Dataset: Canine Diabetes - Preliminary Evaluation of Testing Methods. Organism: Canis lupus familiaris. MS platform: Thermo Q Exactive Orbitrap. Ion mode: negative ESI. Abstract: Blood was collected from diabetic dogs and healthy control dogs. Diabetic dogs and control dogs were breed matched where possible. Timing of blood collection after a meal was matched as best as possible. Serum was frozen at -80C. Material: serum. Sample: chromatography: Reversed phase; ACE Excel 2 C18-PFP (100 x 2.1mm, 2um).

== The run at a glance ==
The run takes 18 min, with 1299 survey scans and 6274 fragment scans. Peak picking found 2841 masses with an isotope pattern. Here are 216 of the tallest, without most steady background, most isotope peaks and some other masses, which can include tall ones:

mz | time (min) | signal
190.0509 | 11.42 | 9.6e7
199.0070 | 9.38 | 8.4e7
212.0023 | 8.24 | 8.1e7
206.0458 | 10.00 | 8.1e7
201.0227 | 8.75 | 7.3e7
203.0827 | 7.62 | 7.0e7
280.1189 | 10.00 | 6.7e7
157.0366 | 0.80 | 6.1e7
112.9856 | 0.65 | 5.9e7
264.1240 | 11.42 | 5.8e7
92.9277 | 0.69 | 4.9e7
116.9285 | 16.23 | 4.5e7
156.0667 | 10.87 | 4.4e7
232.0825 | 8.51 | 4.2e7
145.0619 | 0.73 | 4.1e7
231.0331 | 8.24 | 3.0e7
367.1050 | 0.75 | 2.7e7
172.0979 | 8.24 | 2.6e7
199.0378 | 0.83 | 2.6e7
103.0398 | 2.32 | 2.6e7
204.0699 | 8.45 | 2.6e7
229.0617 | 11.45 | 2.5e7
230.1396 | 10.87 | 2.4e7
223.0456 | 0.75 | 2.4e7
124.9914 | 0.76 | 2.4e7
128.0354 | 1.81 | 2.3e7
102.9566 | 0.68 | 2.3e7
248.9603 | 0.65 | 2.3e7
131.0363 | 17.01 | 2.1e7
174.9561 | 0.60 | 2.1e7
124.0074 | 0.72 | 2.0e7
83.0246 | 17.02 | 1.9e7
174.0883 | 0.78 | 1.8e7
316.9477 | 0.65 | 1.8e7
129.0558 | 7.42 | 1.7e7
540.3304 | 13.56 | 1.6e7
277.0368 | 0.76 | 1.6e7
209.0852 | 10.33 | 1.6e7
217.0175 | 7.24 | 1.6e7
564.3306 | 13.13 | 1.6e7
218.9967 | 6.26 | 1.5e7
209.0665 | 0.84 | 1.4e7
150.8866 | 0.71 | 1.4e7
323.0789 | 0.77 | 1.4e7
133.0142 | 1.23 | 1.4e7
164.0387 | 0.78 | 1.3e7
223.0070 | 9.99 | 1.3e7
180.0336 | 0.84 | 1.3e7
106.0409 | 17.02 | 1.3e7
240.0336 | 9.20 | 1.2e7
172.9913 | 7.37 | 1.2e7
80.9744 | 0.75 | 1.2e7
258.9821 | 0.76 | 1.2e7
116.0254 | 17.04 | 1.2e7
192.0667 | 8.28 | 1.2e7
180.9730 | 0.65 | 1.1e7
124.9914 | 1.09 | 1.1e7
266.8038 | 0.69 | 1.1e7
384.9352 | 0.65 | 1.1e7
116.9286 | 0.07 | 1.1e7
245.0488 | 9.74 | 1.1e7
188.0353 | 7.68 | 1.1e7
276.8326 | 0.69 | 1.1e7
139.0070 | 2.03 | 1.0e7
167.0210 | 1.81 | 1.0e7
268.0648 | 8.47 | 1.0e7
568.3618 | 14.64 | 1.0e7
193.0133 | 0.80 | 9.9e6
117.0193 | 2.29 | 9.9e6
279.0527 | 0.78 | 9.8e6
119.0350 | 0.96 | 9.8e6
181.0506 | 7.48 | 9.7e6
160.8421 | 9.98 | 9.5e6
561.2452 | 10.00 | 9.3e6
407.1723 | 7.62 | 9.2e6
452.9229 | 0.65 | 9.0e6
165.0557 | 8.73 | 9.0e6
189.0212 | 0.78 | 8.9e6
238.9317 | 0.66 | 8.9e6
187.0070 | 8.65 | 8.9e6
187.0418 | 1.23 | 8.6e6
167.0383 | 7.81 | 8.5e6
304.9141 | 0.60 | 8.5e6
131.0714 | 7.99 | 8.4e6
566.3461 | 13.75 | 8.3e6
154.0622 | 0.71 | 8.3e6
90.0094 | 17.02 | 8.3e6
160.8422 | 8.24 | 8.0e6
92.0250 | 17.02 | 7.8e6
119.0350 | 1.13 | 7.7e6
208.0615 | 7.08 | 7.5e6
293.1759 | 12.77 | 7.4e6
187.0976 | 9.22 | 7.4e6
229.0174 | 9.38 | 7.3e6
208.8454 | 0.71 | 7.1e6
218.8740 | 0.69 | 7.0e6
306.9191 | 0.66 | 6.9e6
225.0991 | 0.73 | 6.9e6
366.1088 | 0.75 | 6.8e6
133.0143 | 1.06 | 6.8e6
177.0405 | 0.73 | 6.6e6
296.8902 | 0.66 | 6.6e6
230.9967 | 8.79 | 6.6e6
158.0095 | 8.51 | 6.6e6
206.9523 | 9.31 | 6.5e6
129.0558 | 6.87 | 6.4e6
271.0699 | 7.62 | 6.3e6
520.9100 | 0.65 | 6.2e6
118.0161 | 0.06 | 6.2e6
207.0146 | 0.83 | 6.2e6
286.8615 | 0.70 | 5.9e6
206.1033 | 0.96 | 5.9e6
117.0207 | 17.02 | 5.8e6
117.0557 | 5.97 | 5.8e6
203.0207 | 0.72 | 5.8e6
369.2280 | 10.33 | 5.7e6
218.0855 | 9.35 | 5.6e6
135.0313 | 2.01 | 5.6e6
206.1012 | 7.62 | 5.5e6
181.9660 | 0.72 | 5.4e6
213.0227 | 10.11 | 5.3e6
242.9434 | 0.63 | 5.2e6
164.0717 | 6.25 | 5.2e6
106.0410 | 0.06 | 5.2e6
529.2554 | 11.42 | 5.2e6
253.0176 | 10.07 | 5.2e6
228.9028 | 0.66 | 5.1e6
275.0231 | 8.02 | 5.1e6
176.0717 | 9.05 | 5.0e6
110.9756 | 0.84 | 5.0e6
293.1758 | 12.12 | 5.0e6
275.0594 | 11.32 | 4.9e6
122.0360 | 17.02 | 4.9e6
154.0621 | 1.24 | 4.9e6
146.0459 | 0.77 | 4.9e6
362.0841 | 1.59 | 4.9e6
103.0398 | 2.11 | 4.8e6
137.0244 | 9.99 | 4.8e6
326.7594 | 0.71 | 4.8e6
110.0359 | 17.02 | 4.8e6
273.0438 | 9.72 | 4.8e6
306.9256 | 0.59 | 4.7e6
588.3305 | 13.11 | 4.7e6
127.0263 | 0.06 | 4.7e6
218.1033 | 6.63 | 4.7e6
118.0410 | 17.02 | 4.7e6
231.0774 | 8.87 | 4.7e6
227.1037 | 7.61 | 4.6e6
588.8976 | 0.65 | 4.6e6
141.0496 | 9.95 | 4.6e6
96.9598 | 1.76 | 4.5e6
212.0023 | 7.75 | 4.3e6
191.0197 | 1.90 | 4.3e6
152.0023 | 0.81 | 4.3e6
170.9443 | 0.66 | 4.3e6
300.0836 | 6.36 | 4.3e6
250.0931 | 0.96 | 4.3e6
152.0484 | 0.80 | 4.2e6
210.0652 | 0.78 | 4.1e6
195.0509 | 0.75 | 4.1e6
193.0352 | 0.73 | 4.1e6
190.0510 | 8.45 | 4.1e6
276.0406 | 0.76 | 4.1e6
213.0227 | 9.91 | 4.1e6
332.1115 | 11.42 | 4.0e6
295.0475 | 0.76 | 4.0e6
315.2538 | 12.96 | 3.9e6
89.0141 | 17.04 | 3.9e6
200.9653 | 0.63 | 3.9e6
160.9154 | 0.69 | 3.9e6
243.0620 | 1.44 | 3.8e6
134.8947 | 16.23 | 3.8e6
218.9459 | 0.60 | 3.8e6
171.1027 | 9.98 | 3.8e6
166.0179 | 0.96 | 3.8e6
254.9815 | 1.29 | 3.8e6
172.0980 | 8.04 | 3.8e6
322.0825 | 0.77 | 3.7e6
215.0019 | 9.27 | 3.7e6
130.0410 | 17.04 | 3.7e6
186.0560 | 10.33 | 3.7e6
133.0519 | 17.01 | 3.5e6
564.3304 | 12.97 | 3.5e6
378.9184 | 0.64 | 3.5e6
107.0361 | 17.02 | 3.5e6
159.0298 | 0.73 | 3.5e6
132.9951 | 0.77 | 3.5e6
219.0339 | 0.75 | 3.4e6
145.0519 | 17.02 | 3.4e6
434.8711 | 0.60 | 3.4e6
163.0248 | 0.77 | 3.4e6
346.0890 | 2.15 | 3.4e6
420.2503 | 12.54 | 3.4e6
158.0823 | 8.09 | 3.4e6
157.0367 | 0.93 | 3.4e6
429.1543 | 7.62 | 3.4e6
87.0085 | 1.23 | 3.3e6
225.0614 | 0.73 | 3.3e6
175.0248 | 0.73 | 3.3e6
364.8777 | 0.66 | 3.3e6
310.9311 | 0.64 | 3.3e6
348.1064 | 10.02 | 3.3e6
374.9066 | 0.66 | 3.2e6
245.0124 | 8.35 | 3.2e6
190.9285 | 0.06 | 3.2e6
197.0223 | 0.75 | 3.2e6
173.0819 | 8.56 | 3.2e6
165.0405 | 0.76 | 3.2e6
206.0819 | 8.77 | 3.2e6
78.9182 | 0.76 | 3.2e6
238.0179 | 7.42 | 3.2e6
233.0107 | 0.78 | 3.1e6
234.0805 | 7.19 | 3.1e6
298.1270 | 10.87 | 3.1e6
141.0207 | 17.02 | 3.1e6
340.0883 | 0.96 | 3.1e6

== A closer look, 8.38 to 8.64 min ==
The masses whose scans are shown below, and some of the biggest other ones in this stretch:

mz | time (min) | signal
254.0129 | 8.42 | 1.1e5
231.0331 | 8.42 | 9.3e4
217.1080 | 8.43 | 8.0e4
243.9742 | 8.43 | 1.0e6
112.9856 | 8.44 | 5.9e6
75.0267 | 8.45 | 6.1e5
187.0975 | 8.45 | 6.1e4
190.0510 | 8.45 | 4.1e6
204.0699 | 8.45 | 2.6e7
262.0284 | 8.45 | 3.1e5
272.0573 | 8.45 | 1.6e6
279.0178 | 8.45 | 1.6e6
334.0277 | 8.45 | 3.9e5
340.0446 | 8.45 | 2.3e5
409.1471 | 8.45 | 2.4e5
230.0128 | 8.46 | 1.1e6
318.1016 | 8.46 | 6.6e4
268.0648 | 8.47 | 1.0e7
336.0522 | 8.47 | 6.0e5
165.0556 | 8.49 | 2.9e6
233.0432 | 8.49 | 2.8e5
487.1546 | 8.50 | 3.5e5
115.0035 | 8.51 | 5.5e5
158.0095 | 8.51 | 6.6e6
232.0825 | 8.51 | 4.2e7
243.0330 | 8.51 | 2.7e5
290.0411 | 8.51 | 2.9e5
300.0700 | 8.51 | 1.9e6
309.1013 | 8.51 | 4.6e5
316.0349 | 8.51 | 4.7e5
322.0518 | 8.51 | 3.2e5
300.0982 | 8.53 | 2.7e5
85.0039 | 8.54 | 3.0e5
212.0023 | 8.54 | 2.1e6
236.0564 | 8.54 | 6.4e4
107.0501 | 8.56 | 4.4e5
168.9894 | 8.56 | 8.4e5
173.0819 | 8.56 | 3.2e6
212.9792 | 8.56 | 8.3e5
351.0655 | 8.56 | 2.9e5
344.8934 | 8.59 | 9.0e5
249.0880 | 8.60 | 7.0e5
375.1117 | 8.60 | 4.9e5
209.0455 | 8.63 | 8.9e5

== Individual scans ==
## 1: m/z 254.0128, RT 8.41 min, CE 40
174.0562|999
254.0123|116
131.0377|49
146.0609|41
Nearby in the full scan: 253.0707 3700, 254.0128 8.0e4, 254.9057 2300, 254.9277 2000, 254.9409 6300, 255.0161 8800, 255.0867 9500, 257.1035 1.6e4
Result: C10H8NO5S-; most likely C10H9NO5S as [M-H]-. No structure assigned. Confidence 0.80.
Assigned peaks:
254.0123 precursor
174.0562 C10H8NO2- (SO3 lost)
146.0609 C9H8NO-
Structure candidates for C10H9NO5S [M-H]-, most likely first:
(4-amino-3-hydroxynaphthalen-1-yl) hydrogen sulfate, Nc1c(O)cc(OS(=O)(=O)O)c2ccccc12 14%
(3-amino-4-hydroxynaphthalen-1-yl) hydrogen sulfate, Nc1cc(OS(=O)(=O)O)c2ccccc2c1O 4%
(4-amino-3-hydroxynaphthalen-2-yl) hydrogen sulfate, Nc1c(O)c(OS(=O)(=O)O)cc2ccccc12 4%
other 78%

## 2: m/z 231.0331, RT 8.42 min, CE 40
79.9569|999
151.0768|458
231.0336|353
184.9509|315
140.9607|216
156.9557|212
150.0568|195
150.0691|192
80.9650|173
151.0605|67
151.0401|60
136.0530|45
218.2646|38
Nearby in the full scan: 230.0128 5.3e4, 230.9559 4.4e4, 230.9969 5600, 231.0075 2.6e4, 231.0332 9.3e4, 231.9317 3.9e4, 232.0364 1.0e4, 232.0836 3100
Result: C9H11O5S-; most likely C9H12O5S as [M-H]-. No structure assigned. Confidence 0.97.
Assigned peaks:
231.0336 precursor
151.0768 C9H11O2- (SO3 lost)
151.0401 C8H7O3- (CH4O2S lost)
150.0691 C9H10O2-•
80.9650 HO3S-

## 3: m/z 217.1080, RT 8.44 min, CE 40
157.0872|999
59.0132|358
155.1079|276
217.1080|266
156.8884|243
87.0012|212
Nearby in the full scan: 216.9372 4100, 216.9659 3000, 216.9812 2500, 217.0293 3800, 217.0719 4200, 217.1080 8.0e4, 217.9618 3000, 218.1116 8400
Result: The ion is C10H17O5-. Confidence 1.00.
Assigned peaks:
217.1080 precursor
157.0872 C8H13O3- (C2H4O2 lost)
155.1079 C9H15O2- (CH2O3 lost)
59.0132 C2H3O2-

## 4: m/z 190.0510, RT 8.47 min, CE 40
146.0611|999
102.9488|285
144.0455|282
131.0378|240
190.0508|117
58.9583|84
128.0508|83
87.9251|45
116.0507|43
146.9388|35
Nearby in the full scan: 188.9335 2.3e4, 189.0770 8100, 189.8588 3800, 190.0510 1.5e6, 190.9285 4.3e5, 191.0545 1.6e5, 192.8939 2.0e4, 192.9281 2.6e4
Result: The ion is C10H8NO3-. Confidence 1.00. Likely class: Indoles and derivatives.
Assigned peaks:
190.0508 precursor
146.0611 C9H8NO- (CO2 lost)
144.0455 C9H6NO- (CH2O2 lost)
131.0378 C8H5NO-•
128.0508 C9H6N- (CH2O3 lost)
116.0507 C8H6N- (C2H2O3 lost)

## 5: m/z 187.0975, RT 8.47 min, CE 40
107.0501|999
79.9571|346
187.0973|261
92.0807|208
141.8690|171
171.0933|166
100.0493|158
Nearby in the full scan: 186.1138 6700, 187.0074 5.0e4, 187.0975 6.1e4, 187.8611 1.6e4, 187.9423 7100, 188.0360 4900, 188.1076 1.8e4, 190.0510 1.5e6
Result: The ion is C9H15O4-. The spectrum may be mixed.

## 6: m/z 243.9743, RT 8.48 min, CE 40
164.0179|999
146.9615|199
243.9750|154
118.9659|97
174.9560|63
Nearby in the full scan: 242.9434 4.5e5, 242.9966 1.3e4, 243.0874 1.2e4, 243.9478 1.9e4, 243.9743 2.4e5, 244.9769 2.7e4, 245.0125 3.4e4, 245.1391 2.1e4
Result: C8H6NO4S2-; most likely C8H7NO4S2 as [M-H]-. No structure assigned. Confidence 0.97. Likely class: Organic sulfuric acids and derivatives.
Assigned peaks:
243.9750 precursor
164.0179 C8H6NOS- (SO3 lost)

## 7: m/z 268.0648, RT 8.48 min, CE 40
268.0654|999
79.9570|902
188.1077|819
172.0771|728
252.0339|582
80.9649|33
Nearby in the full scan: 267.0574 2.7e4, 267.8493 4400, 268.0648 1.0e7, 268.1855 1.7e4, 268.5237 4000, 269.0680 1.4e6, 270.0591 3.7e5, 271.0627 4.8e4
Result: Ion formula probably C12H14NO4S-. Confidence 0.83.
Assigned peaks:
268.0654 precursor
252.0339 C11H10NO4S- (CH4 lost)
188.1077 C12H14NO- (SO3 lost)
172.0771 C11H10NO- (CH4O3S lost)
Structure candidates for C12H15NO4S [M-H]-, most likely first:
CC1=CC(C)(C)Nc2ccc(OS(=O)(=O)O)cc21 (in silico) 15%
other 85%

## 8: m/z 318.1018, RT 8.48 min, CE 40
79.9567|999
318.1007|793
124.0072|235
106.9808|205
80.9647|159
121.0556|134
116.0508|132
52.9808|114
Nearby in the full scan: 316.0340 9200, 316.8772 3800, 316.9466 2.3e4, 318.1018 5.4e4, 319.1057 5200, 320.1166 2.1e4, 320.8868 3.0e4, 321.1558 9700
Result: Ion formula probably C13H20NO6S-. Confidence 0.51.
Assigned peaks:
318.1007 precursor
124.0072 C2H6NO3S-
116.0508 C8H6N-
106.9808 C2H3O3S-
80.9647 HO3S-

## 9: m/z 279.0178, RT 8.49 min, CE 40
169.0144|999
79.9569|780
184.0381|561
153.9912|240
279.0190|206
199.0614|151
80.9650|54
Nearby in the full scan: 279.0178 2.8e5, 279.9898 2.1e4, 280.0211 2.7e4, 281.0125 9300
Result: C9H11O8S-; most likely C9H12O8S as [M-H]-. No structure assigned. Confidence 0.99. Likely class: Organic sulfuric acids and derivatives.
Assigned peaks:
279.0190 precursor
199.0614 C9H11O5- (SO3 lost)
184.0381 C8H8O5-•
169.0144 C7H5O5-
80.9650 HO3S-

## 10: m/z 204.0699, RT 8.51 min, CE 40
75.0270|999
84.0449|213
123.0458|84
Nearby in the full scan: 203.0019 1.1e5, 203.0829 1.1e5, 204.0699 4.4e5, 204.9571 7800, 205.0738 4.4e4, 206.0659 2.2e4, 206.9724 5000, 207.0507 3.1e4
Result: The ion is C8H14NO3S-. Confidence 1.00. Likely class: Carboxylic acids and derivatives.
Assigned peaks:
123.0458 C7H7O2-
84.0449 C4H6NO-
75.0270 C3H7S-

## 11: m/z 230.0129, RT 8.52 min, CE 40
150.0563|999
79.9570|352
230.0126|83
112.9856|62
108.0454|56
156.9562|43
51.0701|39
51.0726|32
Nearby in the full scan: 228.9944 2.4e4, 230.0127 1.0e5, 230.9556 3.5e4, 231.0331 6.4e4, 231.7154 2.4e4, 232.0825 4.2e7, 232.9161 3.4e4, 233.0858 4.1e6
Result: C8H8NO5S-; most likely C8H9NO5S as [M-H]-. No structure assigned. Confidence 0.98.
Assigned peaks:
230.0126 precursor
150.0563 C8H8NO2- (SO3 lost)
108.0454 C6H6NO-
Structure candidates for C8H9NO5S [M-H]-, most likely first:
Paracetamol sulfate, CC(=O)Nc1ccc(OS(=O)(=O)O)cc1 16%
other 84%

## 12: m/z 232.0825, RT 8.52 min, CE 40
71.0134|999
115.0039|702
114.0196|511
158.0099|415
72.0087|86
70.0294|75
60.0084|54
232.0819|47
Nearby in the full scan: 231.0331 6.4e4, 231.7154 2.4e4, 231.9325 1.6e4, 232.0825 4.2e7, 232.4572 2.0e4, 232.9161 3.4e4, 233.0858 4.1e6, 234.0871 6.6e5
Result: C9H14NO6-; most likely C9H15NO6 as [M-H]-. No structure assigned. Confidence 1.00. Likely class: Carboxylic acids and derivatives.
Assigned peaks:
232.0819 precursor
158.0099 C5H4NO5- (C4H10O lost)
115.0039 C4H3O4-
114.0196 C4H4NO3-
72.0087 C2H2NO2-
71.0134 C3H3O2-
70.0294 C3H4NO-
60.0084 CH2NO2-
Structure candidates for C9H15NO6 [M-H]-, most likely first:
Nalpha-(tert-butoxycarbonyl)-l-aspartic acid, CC(C)(C)OC(=O)NC(CC(=O)O)C(=O)O 39%
other 61%

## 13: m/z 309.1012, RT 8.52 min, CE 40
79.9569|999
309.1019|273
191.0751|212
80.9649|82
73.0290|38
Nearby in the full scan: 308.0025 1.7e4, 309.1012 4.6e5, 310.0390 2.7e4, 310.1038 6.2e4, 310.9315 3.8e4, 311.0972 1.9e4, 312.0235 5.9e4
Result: C12H21O7S-; most likely C12H22O7S as [M-H]-. No structure assigned. Confidence 0.99.
Assigned peaks:
309.1019 precursor
191.0751 C8H15O3S-
80.9649 HO3S-

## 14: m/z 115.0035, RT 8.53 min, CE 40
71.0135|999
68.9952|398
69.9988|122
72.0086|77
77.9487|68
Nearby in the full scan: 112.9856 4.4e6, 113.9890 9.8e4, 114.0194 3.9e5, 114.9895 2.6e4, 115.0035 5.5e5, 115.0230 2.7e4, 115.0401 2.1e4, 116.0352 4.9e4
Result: Appears at about the same time as scan 12, which has this ion among its fragments, so it may be a piece formed before the scan. Going by this scan only: The ion is C4H3O4-. Confidence 1.00.
Assigned peaks:
71.0135 C3H3O2- (CO2 lost)

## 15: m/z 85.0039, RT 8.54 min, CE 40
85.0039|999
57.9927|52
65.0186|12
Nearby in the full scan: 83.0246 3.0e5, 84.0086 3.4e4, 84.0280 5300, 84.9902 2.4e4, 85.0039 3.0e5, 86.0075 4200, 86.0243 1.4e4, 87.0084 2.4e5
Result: C2HN2O2-; most likely C2H2N2O2 as [M-H]-. No structure assigned. Confidence 0.94.
Assigned peaks:
85.0039 precursor
57.9927 CNO2- (HCN lost)

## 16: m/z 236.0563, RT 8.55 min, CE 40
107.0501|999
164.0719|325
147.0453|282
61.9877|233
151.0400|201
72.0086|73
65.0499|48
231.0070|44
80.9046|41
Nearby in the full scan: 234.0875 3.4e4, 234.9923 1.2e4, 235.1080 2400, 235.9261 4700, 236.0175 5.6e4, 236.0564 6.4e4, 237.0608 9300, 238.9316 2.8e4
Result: The ion is C11H10NO5-. Confidence 0.99. Likely class: Carboxylic acids and derivatives.
Assigned peaks:
164.0719 C9H10NO2- (C2O3 lost)
151.0400 C8H7O3- (C3H3NO2 lost)
147.0453 C9H7O2- (C2H3NO3 lost)
107.0501 C7H7O-
72.0086 C2H2NO2-

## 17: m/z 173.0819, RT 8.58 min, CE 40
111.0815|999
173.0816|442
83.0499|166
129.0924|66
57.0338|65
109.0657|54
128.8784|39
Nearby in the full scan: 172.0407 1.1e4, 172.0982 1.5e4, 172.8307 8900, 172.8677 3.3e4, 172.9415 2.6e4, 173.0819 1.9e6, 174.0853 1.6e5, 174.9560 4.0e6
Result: C8H14O4, seen as [M-H]-. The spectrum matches Suberic acid, OC(=O)CCCCCCC(=O)O (MSI level 2). Lipid shorthand: FA 8:1;O2. Isomers are not excluded. Belongs to Fatty Acyls.
Assigned peaks:
173.0816 precursor
129.0924 C7H13O2- (CO2 lost)
111.0815 C7H11O- (CH2O3 lost)
109.0657 C7H9O- (CH2O2 + H2O lost)
83.0499 C5H7O- (C3H6O3 lost)
57.0338 C3H5O-

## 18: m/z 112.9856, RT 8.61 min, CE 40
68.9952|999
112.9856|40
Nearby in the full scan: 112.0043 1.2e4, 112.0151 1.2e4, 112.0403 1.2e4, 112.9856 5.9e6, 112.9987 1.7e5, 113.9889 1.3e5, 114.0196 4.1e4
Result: The ion is C2F3O2-. Confidence 0.97. Likely class: Carboxylic acids and derivatives. May be an in-source fragment.
Assigned peaks:
112.9856 precursor
68.9952 CF3- (CO2 lost)

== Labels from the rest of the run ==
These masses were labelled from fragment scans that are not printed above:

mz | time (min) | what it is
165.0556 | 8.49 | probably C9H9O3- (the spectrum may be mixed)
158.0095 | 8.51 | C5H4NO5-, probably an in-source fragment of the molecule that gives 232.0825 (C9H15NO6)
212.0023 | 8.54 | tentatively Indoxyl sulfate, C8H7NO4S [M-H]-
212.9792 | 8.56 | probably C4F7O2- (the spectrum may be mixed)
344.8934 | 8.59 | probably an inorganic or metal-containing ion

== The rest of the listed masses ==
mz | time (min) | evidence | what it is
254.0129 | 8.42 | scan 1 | probably C10H9NO5S [M-H]-
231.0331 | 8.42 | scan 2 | probably C9H12O5S [M-H]-
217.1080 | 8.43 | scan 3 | C10H17O5-
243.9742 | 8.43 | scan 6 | probably C8H7NO4S2 [M-H]-
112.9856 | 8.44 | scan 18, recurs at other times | C2F3O2- (perhaps background, or a peak's tail)
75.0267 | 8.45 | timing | probably an in-source fragment of the molecule that gives 204.0699 (C8H15NO3S)
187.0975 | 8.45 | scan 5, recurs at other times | probably C9H15O4- (the spectrum may be mixed) (perhaps background, or a peak's tail)
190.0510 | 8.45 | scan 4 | C10H8NO3-
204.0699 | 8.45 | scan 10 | C8H14NO3S-, which with 272.0573, 409.1471 and 75.0267 fits [M-H]- of C8H15NO3S
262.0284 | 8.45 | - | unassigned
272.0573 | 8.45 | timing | probably [M-H+HCOONa]- of the molecule that gives 204.0699 (C8H15NO3S)
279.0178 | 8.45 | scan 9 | probably C9H12O8S [M-H]-
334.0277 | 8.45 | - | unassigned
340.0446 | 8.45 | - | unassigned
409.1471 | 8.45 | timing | probably [2M-H]- of the molecule that gives 204.0699 (C8H15NO3S)
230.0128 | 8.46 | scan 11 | probably C8H9NO5S [M-H]-
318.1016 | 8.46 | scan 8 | tentatively C13H20NO6S-
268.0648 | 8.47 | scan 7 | tentatively C12H14NO4S-
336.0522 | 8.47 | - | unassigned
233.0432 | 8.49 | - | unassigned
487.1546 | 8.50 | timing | probably [2M+Na-2H]- of the molecule that gives 232.0825 (C9H15NO6)
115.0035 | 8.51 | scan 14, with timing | C4H3O4-, probably an in-source fragment of the molecule that gives 232.0825 (C9H15NO6)
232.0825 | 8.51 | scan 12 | probably C9H15NO6 [M-H]-
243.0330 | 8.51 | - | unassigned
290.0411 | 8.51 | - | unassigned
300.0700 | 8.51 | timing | probably [M-H+HCOONa]- of the molecule that gives 232.0825 (C9H15NO6)
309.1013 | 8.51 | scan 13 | probably C12H22O7S [M-H]-
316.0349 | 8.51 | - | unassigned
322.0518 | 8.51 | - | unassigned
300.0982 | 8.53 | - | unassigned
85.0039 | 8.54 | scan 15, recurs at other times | probably C2H2N2O2 [M-H]- (perhaps background, or a peak's tail)
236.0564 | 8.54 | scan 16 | C11H10NO5-
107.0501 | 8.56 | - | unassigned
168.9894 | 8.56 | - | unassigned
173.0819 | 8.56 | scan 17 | putatively Suberic acid, C8H14O4 [M-H]-
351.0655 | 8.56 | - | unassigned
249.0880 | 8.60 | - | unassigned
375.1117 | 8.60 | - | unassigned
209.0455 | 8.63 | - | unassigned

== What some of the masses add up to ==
- At 8.45 min, 4 masses probably come from one molecule, C8H15NO3S: 204.0699 [M-H]-, 272.0573 [M-H+HCOONa]-, 409.1471 [2M-H]- and 75.0267 fragment.
- At 8.51 min, 5 masses probably come from one molecule, C9H15NO6: 232.0825 [M-H]-, 300.0700 [M-H+HCOONa]-, 487.1546 [2M+Na-2H]-, 115.0035 fragment and 158.0095 fragment.